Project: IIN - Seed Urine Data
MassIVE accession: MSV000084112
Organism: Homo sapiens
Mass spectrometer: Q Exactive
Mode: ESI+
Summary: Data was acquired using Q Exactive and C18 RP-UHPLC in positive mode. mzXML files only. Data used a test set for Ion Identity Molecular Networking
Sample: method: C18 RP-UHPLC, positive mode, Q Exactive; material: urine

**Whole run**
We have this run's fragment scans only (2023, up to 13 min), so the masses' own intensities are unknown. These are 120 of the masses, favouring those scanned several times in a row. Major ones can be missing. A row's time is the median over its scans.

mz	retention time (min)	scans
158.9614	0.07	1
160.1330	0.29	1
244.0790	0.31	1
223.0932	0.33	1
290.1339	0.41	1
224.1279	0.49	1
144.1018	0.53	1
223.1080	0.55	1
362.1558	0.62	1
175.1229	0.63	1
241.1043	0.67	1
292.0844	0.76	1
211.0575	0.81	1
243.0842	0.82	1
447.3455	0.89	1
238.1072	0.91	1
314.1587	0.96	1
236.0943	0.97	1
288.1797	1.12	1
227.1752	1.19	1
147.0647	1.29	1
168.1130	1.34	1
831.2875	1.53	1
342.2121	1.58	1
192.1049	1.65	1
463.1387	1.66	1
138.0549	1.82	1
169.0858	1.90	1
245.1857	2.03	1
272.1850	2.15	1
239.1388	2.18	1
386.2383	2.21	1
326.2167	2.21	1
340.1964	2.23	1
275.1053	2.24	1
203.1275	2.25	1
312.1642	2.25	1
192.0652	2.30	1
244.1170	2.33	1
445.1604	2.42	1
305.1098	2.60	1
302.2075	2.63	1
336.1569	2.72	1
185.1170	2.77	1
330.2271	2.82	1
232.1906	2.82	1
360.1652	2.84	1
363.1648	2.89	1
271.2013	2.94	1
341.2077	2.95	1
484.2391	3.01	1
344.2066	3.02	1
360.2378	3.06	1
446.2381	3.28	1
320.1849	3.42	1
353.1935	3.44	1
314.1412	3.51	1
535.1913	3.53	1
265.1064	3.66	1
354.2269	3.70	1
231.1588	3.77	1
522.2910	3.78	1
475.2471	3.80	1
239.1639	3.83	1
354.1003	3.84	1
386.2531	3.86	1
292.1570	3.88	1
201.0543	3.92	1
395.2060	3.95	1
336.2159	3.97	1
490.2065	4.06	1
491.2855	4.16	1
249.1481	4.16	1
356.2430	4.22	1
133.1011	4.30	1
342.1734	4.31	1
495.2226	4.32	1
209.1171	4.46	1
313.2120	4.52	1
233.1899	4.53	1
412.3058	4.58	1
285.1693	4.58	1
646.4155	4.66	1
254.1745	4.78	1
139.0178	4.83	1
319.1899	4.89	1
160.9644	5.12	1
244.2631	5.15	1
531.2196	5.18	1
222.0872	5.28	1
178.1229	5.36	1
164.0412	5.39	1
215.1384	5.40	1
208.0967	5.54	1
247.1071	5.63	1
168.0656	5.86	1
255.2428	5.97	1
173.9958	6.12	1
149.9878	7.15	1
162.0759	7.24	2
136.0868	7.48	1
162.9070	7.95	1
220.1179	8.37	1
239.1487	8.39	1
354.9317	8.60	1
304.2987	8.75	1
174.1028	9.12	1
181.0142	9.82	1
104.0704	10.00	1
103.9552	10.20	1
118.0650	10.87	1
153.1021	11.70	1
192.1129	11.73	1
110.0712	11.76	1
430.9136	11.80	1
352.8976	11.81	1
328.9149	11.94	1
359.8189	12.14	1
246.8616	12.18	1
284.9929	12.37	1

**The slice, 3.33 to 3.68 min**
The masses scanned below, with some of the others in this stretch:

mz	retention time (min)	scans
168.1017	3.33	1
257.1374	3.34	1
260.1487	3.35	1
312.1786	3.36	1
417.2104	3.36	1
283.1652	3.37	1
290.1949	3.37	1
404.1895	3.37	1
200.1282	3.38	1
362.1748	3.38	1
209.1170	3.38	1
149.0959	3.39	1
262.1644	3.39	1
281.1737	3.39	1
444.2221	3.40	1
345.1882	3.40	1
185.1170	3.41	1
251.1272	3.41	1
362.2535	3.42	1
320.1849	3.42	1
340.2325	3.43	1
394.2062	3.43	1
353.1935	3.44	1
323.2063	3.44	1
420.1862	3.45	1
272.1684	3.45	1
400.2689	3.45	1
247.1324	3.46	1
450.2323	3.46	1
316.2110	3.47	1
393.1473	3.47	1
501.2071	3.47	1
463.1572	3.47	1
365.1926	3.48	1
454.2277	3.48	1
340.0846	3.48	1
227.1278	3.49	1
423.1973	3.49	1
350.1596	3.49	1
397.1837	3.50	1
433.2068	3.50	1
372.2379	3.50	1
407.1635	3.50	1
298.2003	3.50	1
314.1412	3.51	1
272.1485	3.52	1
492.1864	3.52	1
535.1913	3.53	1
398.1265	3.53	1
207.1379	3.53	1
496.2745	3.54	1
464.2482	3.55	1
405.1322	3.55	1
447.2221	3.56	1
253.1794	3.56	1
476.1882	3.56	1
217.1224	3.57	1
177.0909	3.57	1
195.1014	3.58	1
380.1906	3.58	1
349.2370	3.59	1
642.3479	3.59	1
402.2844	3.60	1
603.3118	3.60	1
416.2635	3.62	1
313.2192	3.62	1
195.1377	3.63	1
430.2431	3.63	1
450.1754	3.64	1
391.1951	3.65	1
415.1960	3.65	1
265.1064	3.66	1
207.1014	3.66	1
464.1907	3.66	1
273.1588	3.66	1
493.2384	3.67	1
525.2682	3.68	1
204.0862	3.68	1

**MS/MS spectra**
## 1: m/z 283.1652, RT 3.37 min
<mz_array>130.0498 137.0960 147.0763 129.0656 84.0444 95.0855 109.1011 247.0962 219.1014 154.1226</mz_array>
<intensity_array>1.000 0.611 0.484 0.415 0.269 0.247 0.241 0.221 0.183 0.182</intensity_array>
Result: Composition C14H23N2O4+; not identified further. Class: Carboxylic acids and derivatives.
Annotated peaks: 84.0444 C4H6NO+; 95.0855 C7H11+; 109.1011 C8H13+; 129.0656 C5H9N2O2+; 130.0498 C5H8NO3+; 137.0960 C9H13O+; 147.0763 C5H11N2O3+; 154.1226 C9H16NO+; 219.1014 C13H15O3+

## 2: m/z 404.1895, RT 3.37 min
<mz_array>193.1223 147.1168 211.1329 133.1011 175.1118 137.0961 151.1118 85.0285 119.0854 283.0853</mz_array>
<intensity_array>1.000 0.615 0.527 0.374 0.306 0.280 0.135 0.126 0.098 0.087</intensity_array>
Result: Likely formula C18H26O9 ([M+NH4]+, ion C18H30NO9+).
Annotated peaks: 85.0285 C4H5O2+; 119.0854 C9H11+; 133.1011 C10H13+; 137.0961 C9H13O+; 147.1168 C11H15+; 151.1118 C10H15O+; 175.1118 C12H15O+; 193.1223 C12H17O2+; 211.1329 C12H19O3+

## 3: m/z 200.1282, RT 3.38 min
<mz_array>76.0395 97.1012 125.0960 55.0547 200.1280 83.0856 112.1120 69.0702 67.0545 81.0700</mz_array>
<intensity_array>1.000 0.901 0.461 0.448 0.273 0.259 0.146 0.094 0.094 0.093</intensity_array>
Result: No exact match. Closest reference: 3-hydroxynonanoyl glycine, CCCCCCC(O)CC(=O)NCC(=O)O ([M+H-H2O]+ 214.1438), shifted by -14.0157 (-CH2). Ion formula C10H18NO3+. Treat the relationship as a lead only.
Annotated peaks: 55.0547 C4H7+; 67.0545 C5H7+; 69.0702 C5H9+; 76.0395 C2H6NO2+; 81.0700 C6H9+; 83.0856 C6H11+; 97.1012 C7H13+; 125.0960 C8H13O+ (C2H5NO2 lost); 200.1280 precursor

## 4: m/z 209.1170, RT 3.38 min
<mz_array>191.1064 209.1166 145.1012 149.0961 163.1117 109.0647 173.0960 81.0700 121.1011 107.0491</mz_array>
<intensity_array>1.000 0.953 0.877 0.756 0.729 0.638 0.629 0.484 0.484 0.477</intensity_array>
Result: Composition C12H17O3+; not identified further.
Annotated peaks: 81.0700 C6H9+; 107.0491 C7H7O+; 109.0647 C7H9O+; 121.1011 C9H13+ (C3H4O3 lost); 145.1012 C11H13+ (CH2O2 + H2O lost); 149.0961 C10H13O+ (C2H4O2 lost); 163.1117 C11H15O+ (CH2O2 lost); 173.0960 C12H13O+ (2 H2O lost); 191.1064 C12H15O2+ (H2O lost); 209.1166 precursor

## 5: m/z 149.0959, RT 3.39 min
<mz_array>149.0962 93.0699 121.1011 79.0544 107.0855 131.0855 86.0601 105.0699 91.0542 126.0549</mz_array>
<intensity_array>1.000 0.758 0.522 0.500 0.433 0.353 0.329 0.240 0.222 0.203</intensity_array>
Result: Composition C10H13O+; not identified further.
Annotated peaks: 79.0544 C6H7+ (C4H6O lost); 91.0542 C7H7+ (C3H6O lost); 93.0699 C7H9+ (C3H4O lost); 105.0699 C8H9+ (C2H4O lost); 107.0855 C8H11+ (C2H2O lost); 121.1011 C9H13+ (CO lost); 131.0855 C10H11+ (H2O lost); 149.0962 precursor

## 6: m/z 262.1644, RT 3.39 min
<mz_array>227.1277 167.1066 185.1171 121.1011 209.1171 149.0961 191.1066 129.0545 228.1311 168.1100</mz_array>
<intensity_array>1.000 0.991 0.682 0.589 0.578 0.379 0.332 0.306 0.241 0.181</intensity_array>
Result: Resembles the [M+NH4]+ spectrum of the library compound (CCCCCCC(C(=O)O)C(O)CC(=O)O, m/z 250.1649); the precursor differs by +C. Formula C12H20O5, [M+NH4]+. The formula is firmer than the structure.
Annotated peaks: 121.1011 C9H13+; 149.0961 C10H13O+; 167.1066 C10H15O2+; 185.1171 C10H17O3+ (C2H7NO2 lost); 191.1066 C12H15O2+; 209.1171 C12H17O3+ (2 H2O + NH3 lost); 227.1277 C12H19O4+ (H2O + NH3 lost)

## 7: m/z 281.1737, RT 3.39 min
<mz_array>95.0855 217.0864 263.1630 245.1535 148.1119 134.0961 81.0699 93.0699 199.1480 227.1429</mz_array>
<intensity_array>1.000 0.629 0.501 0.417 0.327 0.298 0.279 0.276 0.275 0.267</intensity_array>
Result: Composition C16H25O4+; not identified further.
Candidates for C16H24O4 [M+H]+, with the chance of each: CC1CCCC=CC2CC(O)CC2C(O)C=CC(=O)O1 17%; none of these 83%
Annotated peaks: 81.0699 C6H9+; 93.0699 C7H9+; 95.0855 C7H11+; 199.1480 C15H19+; 227.1429 C16H19O+ (3 H2O lost); 245.1535 C16H21O2+ (2 H2O lost); 263.1630 C16H23O3+ (H2O lost)

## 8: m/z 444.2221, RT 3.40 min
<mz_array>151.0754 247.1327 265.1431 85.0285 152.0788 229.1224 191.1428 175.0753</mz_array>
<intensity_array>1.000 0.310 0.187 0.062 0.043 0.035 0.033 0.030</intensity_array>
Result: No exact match. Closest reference: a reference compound, COc1c(CCC(=O)O)cccc1OC1OC(CO)C(O)C(O)C1O ([M+NH4]+ 376.1602), shifted by +68.0626 (+C5H8). Formula C21H30O9, [M+NH4]+. The formula is firmer than the structure.
Annotated peaks: 85.0285 C4H5O2+; 151.0754 C9H11O2+; 247.1327 C15H19O3+; 265.1431 C15H21O4+

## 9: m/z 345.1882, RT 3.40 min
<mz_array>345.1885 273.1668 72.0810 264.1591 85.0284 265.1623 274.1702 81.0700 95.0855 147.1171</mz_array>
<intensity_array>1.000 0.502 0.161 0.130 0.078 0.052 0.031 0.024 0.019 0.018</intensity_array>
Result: Likely formula C15H30O7 ([M+Na]+, ion C15H30NaO7+). Another ion of the same compound would help confirm this.
Annotated peaks: 81.0700 C6H9+; 85.0284 C4H5O2+; 273.1668 C12H26NaO5+ (C3H4O2 lost); 345.1885 precursor

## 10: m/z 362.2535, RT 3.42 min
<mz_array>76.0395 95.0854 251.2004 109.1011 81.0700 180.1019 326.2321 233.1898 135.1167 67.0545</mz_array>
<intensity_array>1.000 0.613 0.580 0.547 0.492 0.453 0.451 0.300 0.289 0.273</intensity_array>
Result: Likely formula C18H35NO6 ([M+H]+, ion C18H36NO6+). Class: Carboxylic acids and derivatives.
Candidates for C18H35NO6 [M+H]+, with the chance of each: O=C(O)CNC(=O)CCCCCCCC(O)C(O)CCCCCCO (in silico) 16%; none of these 84%
Annotated peaks: 67.0545 C5H7+; 76.0395 C2H6NO2+; 81.0700 C6H9+; 95.0854 C7H11+; 109.1011 C8H13+; 135.1167 C10H15+; 180.1019 C10H14NO2+; 233.1898 C16H25O+; 251.2004 C16H27O2+; 326.2321 C18H32NO4+ (2 H2O lost)

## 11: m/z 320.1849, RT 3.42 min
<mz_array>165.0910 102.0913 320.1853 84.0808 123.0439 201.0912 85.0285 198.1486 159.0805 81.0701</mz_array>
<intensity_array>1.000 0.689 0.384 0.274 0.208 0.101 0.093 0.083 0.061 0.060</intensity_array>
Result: Composition C18H26NO4+; not identified further.
Annotated peaks: 81.0701 C6H9+; 84.0808 C5H10N+; 85.0285 C4H5O2+; 102.0913 C5H12NO+; 123.0439 C7H7O2+; 159.0805 C11H11O+; 165.0910 C10H13O2+; 198.1486 C11H20NO2+; 201.0912 C13H13O2+; 320.1853 precursor

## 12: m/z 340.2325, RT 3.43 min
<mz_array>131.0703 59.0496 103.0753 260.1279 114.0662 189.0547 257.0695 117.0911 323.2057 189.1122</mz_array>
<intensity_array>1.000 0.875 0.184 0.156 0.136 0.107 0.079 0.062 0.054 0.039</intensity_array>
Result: Comes out with scan 9, and together they fit one molecule, C15H30O7, as [M+Na]+ there and [M+NH4]+ here. That would make the ion C15H34NO7+.
Candidates for C15H30O7 [M+NH4]+, with the chance of each: CC(O)COC(C)COC(C)COC(C)COC(C)C(=O)O (in silico) 13%; none of these 87%
Annotated peaks: 59.0496 C3H7O+; 103.0753 C5H11O2+; 117.0911 C6H13O2+; 131.0703 C6H11O3+; 323.2057 C15H31O7+ (NH3 lost)

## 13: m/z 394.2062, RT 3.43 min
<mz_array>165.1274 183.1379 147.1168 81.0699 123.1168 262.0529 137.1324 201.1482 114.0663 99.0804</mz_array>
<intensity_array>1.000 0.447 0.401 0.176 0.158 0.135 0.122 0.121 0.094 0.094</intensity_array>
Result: Likely formula C17H28O9 ([M+NH4]+, ion C17H32NO9+).
Annotated peaks: 81.0699 C6H9+; 99.0804 C6H11O+; 123.1168 C9H15+; 137.1324 C10H17+; 147.1168 C11H15+; 165.1274 C11H17O+; 183.1379 C11H19O2+; 201.1482 C11H21O3+

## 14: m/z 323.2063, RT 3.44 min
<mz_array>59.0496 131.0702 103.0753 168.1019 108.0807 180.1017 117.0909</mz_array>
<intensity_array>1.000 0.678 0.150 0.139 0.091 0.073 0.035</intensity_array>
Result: Elutes with scan 9, and together they fit one molecule, C15H30O7, as [M+Na]+ there and [M+H]+ here. The ion is then C15H31O7+.
Candidates for C15H30O7 [M+H]+, with the chance of each: CC(O)COC(C)COC(C)COC(C)COC(C)C(=O)O (in silico) 16%; CC(O)COC(C)COC(C)COC(C)COCCC(=O)O 3%; none of these 81%
Annotated peaks: 59.0496 C3H7O+; 103.0753 C5H11O2+; 131.0702 C6H11O3+

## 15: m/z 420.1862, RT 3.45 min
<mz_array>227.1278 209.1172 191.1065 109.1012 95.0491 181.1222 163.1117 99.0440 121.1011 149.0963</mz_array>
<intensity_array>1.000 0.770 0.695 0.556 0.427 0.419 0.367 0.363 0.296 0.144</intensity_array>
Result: Likely formula C18H26O10 ([M+NH4]+, ion C18H30NO10+).
Annotated peaks: 95.0491 C6H7O+; 99.0440 C5H7O2+; 109.1012 C8H13+; 121.1011 C9H13+; 149.0963 C10H13O+; 163.1117 C11H15O+; 181.1222 C11H17O2+; 191.1065 C12H15O2+; 209.1172 C12H17O3+; 227.1278 C12H19O4+

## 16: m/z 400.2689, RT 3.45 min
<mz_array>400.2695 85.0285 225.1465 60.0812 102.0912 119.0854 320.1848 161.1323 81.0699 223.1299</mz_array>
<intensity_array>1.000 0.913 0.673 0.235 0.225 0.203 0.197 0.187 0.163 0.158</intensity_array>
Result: CAR 14:2;O2, C21H37NO6, [M+H]+; acylcarnitine by its class-specific fragments. The places of the oxygens and of any double bond are not determined.
Annotated peaks: 60.0812 C3H10N+; 81.0699 C6H9+; 85.0285 C4H5O2+; 102.0912 C5H12NO+; 119.0854 C9H11+; 161.1323 C12H17+; 320.1848 C18H26NO4+; 400.2695 precursor

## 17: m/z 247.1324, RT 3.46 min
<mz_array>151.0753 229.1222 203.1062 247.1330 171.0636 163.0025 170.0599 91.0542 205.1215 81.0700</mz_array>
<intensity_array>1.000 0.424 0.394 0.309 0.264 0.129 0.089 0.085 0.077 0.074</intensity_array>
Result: Composition C15H19O3+; not identified further.
Annotated peaks: 81.0700 C6H9+; 91.0542 C7H7+; 151.0753 C9H11O2+ (C6H8O lost); 203.1062 C13H15O2+ (C2H4O lost); 205.1215 C13H17O2+ (C2H2O lost); 229.1222 C15H17O2+ (H2O lost); 247.1330 precursor

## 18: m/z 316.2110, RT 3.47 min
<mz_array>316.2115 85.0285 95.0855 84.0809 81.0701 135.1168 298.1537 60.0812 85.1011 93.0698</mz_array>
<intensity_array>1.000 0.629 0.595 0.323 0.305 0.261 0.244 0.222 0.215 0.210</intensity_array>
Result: CAR 9:1;O, C16H29NO5, [M+H]+; acylcarnitine by its class-specific fragments.
Annotated peaks: 60.0812 C3H10N+; 81.0701 C6H9+; 84.0809 C5H10N+; 85.0285 C4H5O2+; 85.1011 C6H13+; 93.0698 C7H9+; 95.0855 C7H11+; 135.1168 C10H15+; 316.2115 precursor

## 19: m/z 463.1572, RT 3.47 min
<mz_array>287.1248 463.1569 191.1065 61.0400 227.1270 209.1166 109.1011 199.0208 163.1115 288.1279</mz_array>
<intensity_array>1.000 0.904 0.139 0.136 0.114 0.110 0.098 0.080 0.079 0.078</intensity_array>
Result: Likely formula C21H28O10 ([M+Na]+, ion C21H28NaO10+).
Annotated peaks: 109.1011 C8H13+; 163.1115 C11H15O+; 191.1065 C12H15O2+; 199.0208 C6H8NaO6+; 209.1166 C12H17O3+; 227.1270 C12H19O4+; 287.1248 C15H20NaO4+; 463.1569 precursor

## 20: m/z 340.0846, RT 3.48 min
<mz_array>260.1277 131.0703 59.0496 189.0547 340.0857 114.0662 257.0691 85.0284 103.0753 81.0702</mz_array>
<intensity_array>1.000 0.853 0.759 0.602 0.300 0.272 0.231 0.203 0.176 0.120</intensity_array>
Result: Likely formula C15H17NO6S ([M+H]+, ion C15H18NO6S+).
Candidates for C15H17NO6S [M+H]+, with the chance of each: O=C(C=CC=Cc1ccc(OS(=O)(=O)O)c(O)c1)N1CCCC1 (in silico) 5%; O=C(C=CC=Cc1ccc(O)c(OS(=O)(=O)O)c1)N1CCCC1 (in silico) 5%; none of these 90%
Annotated peaks: 59.0496 C3H7O+; 81.0702 C6H9+; 85.0284 C4H5O2+; 103.0753 C5H11O2+; 131.0703 C6H11O3+; 189.0547 C11H9O3+; 257.0691 C14H11NO4+•; 260.1277 C15H18NO3+ (SO3 lost); 340.0857 precursor

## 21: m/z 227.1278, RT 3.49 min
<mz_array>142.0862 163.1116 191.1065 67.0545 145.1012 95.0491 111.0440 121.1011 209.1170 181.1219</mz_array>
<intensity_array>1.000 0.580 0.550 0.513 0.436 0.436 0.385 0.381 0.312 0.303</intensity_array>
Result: Likely formula C12H18O4 ([M+H]+, ion C12H19O4+).
Candidates for C12H18O4 [M+H]+, with the chance of each: Dendrodolide N, CC1CCCC(=O)CC=CC(O)CC(=O)O1 8%; Stagonolide, CCCC1OC(=O)CCCC=CC(=O)C1O 6%; CC1CCCC(=O)CCC(O)C=CC(=O)O1 (in silico) 4%; none of these 82%
Annotated peaks: 67.0545 C5H7+; 95.0491 C6H7O+; 111.0440 C6H7O2+; 121.1011 C9H13+; 145.1012 C11H13+; 163.1116 C11H15O+ (CH2O2 + H2O lost); 181.1219 C11H17O2+ (CH2O2 lost); 191.1065 C12H15O2+ (2 H2O lost); 209.1170 C12H17O3+ (H2O lost)

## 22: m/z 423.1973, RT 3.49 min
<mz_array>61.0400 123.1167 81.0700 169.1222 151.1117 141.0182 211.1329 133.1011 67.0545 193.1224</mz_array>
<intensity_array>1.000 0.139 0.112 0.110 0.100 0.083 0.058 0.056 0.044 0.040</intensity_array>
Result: Ranked ion formulas (unconfirmed): C17H31N2O10+ 0.77. If right, neutral C17H30N2O10, [M+H]+. Under C17H31N2O10+: assigned product ions: 211.1329 C12H19O3+, 193.1224 C12H17O2+, 169.1222 C10H17O2+, 151.1117 C10H15O+, 141.0182 C6H5O4+, 133.1011 C10H13+, 123.1167 C9H15+, 81.0700 C6H9+, 67.0545 C5H7+. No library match.

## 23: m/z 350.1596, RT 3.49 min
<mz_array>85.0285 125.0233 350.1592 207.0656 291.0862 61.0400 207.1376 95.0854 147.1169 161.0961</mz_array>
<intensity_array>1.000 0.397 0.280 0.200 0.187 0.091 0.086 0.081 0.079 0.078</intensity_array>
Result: Composition C18H24NO6+; not identified further.
Annotated peaks: 85.0285 C4H5O2+; 95.0854 C7H11+; 125.0233 C6H5O3+; 147.1169 C11H15+; 161.0961 C11H13O+; 207.0656 C11H11O4+; 207.1376 C13H19O2+; 291.0862 C15H15O6+ (C3H9N lost); 350.1592 precursor

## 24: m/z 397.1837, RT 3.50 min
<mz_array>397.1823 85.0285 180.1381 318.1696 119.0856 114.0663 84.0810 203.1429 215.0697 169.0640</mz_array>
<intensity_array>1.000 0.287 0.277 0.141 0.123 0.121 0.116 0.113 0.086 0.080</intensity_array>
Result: By mass alone: 119.0856 C9H11+, 85.0285 C4H5O2+, 84.0810 C5H10N+. Commonly read as 84.0810 (lysine or pipecolate immonium), though other structures fit. No confident formula. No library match.

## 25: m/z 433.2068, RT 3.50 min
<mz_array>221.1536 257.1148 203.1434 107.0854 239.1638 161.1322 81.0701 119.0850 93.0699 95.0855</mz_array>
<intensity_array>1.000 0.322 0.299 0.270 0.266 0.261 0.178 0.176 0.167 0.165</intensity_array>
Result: Likely formula C20H32O10 ([M+H]+, ion C20H33O10+).
Annotated peaks: 81.0701 C6H9+; 93.0699 C7H9+; 95.0855 C7H11+; 107.0854 C8H11+; 119.0850 C9H11+; 161.1322 C12H17+; 203.1434 C14H19O+; 221.1536 C14H21O2+; 239.1638 C14H23O3+

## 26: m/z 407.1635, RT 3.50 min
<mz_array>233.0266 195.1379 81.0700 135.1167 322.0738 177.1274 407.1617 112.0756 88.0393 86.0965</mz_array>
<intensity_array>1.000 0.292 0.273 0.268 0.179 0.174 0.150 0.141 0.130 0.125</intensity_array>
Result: Likely formula C20H26N2O5S ([M+H]+, ion C20H27N2O5S+). This scan alone may not settle the call.
Annotated peaks: 81.0700 C6H9+; 86.0965 C5H12N+; 88.0393 C3H6NO2+; 112.0756 C6H10NO+; 135.1167 C10H15+; 177.1274 C12H17O+; 195.1379 C12H19O2+; 233.0266 C12H9O3S+; 322.0738 C15H16NO5S+ (C5H11N lost); 407.1617 precursor

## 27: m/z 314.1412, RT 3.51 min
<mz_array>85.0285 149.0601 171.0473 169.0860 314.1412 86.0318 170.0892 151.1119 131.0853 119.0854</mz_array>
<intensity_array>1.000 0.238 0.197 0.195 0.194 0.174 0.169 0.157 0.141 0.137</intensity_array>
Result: Tentative composition C15H24NO4S+. This scan alone may not settle the call.
Annotated peaks: 85.0285 C4H5O2+; 119.0854 C9H11+; 131.0853 C10H11+; 149.0601 C9H9O2+; 151.1119 C10H15O+; 169.0860 C9H13O3+; 171.0473 C8H11O2S+; 314.1412 precursor

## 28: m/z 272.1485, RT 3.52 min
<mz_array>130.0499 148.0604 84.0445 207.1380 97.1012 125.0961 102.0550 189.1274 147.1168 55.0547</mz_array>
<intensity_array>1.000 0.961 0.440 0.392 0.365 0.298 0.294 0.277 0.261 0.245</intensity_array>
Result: Tentative composition C13H22NO5+.
Annotated peaks: 55.0547 C4H7+; 84.0445 C4H6NO+; 97.1012 C7H13+; 102.0550 C4H8NO2+; 125.0961 C8H13O+; 130.0499 C5H8NO3+; 147.1168 C11H15+; 148.0604 C5H10NO4+

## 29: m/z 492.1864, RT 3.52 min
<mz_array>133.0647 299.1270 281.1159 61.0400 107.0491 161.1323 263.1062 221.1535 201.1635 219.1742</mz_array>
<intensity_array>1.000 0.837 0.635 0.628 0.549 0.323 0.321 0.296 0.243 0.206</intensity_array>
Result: [M+NH4]+ of C24H26O10; a weak lead is Enterolactone 3''-glucuronide, O=C1OCC(Cc2cccc(OC3OC(C(=O)O)C(O)C(O)C3O)c2)C1Cc1cccc(O)c1 or something close to it. Class: Lignan glycosides.
Candidates for C24H26O10 [M+NH4]+, with the chance of each: Enterolactone 3''-glucuronide, O=C1OCC(Cc2cccc(OC3OC(C(=O)O)C(O)C(O)C3O)c2)C1Cc1cccc(O)c1 7%; Enterolactone 3'-glucuronide, O=C1OCC(Cc2cccc(O)c2)C1Cc1cccc(OC2OC(C(=O)O)C(O)C(O)C2O)c1 7%; none of these 86%
Annotated peaks: 107.0491 C7H7O+; 133.0647 C9H9O+; 161.1323 C12H17+; 201.1635 C15H21+; 219.1742 C15H23O+; 221.1535 C14H21O2+; 263.1062 C18H15O2+; 281.1159 C18H17O3+; 299.1270 C18H19O4+

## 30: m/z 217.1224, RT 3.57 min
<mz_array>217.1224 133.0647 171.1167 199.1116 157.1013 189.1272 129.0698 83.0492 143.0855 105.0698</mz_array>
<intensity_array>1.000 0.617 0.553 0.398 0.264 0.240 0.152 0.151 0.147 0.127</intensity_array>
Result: Composition C14H17O2+; not identified further.
Annotated peaks: 83.0492 C5H7O+; 105.0698 C8H9+; 129.0698 C10H9+ (C4H8O2 lost); 133.0647 C9H9O+ (C5H8O lost); 143.0855 C11H11+ (C3H6O2 lost); 157.1013 C12H13+ (C2H4O2 lost); 171.1167 C13H15+ (CH2O2 lost); 189.1272 C13H17O+ (CO lost); 199.1116 C14H15O+ (H2O lost); 217.1224 precursor

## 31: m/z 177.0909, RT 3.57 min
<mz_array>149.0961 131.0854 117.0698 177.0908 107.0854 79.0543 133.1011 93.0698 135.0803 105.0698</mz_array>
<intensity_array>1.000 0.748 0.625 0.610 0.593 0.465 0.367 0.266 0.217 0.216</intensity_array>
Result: Composition C11H13O2+; not identified further.
Annotated peaks: 79.0543 C6H7+ (C5H6O2 lost); 93.0698 C7H9+ (C4H4O2 lost); 105.0698 C8H9+ (C3H4O2 lost); 107.0854 C8H11+ (C3H2O2 lost); 117.0698 C9H9+ (C2H4O2 lost); 131.0854 C10H11+ (CH2O2 lost); 133.1011 C10H13+ (CO2 lost); 135.0803 C9H11O+ (C2H2O lost); 149.0961 C10H13O+ (CO lost); 177.0908 precursor

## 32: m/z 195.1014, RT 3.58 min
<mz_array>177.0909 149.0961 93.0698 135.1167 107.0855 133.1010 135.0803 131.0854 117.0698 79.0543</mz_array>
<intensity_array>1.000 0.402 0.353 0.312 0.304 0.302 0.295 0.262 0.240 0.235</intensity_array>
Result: Composition C11H15O3+; not identified further.
Annotated peaks: 79.0543 C6H7+; 93.0698 C7H9+; 107.0855 C8H11+ (C3H4O3 lost); 117.0698 C9H9+ (C2H6O3 lost); 131.0854 C10H11+ (CH2O2 + H2O lost); 133.1010 C10H13+ (CH2O3 lost); 135.0803 C9H11O+ (C2H4O2 lost); 149.0961 C10H13O+ (CH2O2 lost); 177.0909 C11H13O2+ (H2O lost)

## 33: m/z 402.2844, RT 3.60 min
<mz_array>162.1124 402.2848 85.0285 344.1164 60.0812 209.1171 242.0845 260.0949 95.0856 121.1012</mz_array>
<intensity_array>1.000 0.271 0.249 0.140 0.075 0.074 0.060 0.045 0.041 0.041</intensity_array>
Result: Likely formula C21H39NO6 ([M+H]+, ion C21H40NO6+).
Annotated peaks: 60.0812 C3H10N+; 85.0285 C4H5O2+; 95.0856 C7H11+; 121.1012 C9H13+; 162.1124 C7H16NO3+; 209.1171 C12H17O3+; 402.2848 precursor

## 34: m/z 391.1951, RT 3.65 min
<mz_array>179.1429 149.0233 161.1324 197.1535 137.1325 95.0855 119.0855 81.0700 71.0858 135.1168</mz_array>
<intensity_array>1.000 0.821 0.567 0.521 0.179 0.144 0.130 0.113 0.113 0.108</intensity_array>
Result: Likely formula C18H30O9 ([M+H]+, ion C18H31O9+).
Annotated peaks: 71.0858 C5H11+; 81.0700 C6H9+; 95.0855 C7H11+; 119.0855 C9H11+; 135.1168 C10H15+; 137.1325 C10H17+; 149.0233 C8H5O3+; 161.1324 C12H17+; 179.1429 C12H19O+; 197.1535 C12H21O2+

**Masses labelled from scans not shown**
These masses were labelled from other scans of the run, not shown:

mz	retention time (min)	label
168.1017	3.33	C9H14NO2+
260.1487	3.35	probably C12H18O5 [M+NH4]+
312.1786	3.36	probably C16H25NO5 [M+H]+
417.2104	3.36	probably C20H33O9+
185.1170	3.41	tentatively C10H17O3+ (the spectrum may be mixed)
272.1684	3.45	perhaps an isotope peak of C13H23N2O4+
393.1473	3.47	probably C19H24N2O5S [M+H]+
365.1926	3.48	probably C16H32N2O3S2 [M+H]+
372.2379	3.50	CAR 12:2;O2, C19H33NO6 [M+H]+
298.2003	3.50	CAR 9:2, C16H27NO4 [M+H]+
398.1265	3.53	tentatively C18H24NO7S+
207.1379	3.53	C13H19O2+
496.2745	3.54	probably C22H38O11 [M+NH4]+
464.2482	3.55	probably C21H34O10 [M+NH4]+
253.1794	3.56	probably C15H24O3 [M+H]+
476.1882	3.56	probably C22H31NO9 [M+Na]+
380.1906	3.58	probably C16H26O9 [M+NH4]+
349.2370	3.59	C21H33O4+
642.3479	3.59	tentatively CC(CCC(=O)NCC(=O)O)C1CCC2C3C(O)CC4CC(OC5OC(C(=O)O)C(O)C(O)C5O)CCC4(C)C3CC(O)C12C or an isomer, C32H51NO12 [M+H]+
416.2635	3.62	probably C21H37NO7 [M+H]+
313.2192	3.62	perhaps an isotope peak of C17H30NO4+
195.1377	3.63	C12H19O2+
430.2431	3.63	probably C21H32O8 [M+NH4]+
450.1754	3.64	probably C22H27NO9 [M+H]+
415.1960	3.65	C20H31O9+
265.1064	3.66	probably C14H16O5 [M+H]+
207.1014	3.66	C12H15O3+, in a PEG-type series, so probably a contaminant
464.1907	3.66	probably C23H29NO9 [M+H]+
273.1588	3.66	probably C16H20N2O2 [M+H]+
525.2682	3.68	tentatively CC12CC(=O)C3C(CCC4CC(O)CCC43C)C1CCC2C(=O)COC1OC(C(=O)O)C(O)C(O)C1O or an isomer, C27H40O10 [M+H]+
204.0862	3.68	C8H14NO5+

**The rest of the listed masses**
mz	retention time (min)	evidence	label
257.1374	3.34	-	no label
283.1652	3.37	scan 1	C14H23N2O4+
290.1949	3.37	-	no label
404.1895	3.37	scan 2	probably C18H26O9 [M+NH4]+
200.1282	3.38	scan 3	C10H18NO3+
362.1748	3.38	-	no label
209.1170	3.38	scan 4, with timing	probably [M+H-2H2O]+ of the molecule that gives 262.1644 (C12H20O5)
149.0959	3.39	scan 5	C10H13O+
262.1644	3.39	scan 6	probably C12H20O5 [M+NH4]+
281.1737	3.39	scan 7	C16H25O4+
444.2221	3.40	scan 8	probably C21H30O9 [M+NH4]+
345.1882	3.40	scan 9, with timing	probably [M+Na]+ of the molecule that gives 323.2063 (C15H30O7)
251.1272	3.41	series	probably a PEG-type polymer or detergent, one of a series 44.026 Da apart in neutral mass
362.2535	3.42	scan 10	probably C18H35NO6 [M+H]+
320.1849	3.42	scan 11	C18H26NO4+
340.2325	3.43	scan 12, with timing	probably [M+NH4]+ of the molecule that gives 323.2063 (C15H30O7)
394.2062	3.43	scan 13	probably C17H28O9 [M+NH4]+
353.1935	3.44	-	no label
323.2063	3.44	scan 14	probably C15H30O7 [M+H]+
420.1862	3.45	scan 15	probably C18H26O10 [M+NH4]+
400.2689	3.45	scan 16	CAR 14:2;O2, C21H37NO6 [M+H]+
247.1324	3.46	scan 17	C15H19O3+
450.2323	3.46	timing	probably [M+NH4]+ of the molecule that gives 433.2068 (C20H32O10)
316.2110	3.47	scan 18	CAR 9:1;O, C16H29NO5 [M+H]+
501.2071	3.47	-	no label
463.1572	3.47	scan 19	probably C21H28O10 [M+Na]+
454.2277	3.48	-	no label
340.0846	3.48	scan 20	probably C15H17NO6S [M+H]+
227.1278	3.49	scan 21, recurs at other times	probably C12H18O4 [M+H]+ (perhaps background, or a peak's tail)
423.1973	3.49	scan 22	no label
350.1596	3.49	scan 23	C18H24NO6+
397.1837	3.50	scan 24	no label
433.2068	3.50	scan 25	probably C20H32O10 [M+H]+
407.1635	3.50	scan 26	probably C20H26N2O5S [M+H]+
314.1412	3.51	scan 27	tentatively C15H24NO4S+
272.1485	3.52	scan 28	tentatively C13H22NO5+
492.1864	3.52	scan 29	tentatively Enterolactone 3''-glucuronide or an isomer, C24H26O10 [M+NH4]+
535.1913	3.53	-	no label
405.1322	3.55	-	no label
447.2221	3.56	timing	probably [M+H]+ of the molecule that gives 464.2482 (C21H34O10)
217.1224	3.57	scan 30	C14H17O2+
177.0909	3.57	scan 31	C11H13O2+
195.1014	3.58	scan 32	C11H15O3+
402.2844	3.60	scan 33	probably C21H39NO6 [M+H]+
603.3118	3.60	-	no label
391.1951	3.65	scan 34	probably C18H30O9 [M+H]+
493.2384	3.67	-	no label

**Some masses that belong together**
- At 3.39 min, 2 masses probably come from one molecule, C12H20O5: 262.1644 [M+NH4]+ and 209.1170 [M+H-2H2O]+.
- At 3.44 min, 3 masses probably come from one molecule, C15H30O7: 323.2063 [M+H]+, 345.1882 [M+Na]+ and 340.2325 [M+NH4]+.
- At 3.50 min, 2 masses probably come from one molecule, C20H32O10: 433.2068 [M+H]+ and 450.2323 [M+NH4]+.
- At 3.55 min, 2 masses probably come from one molecule, C21H34O10: 464.2482 [M+NH4]+ and 447.2221 [M+H]+.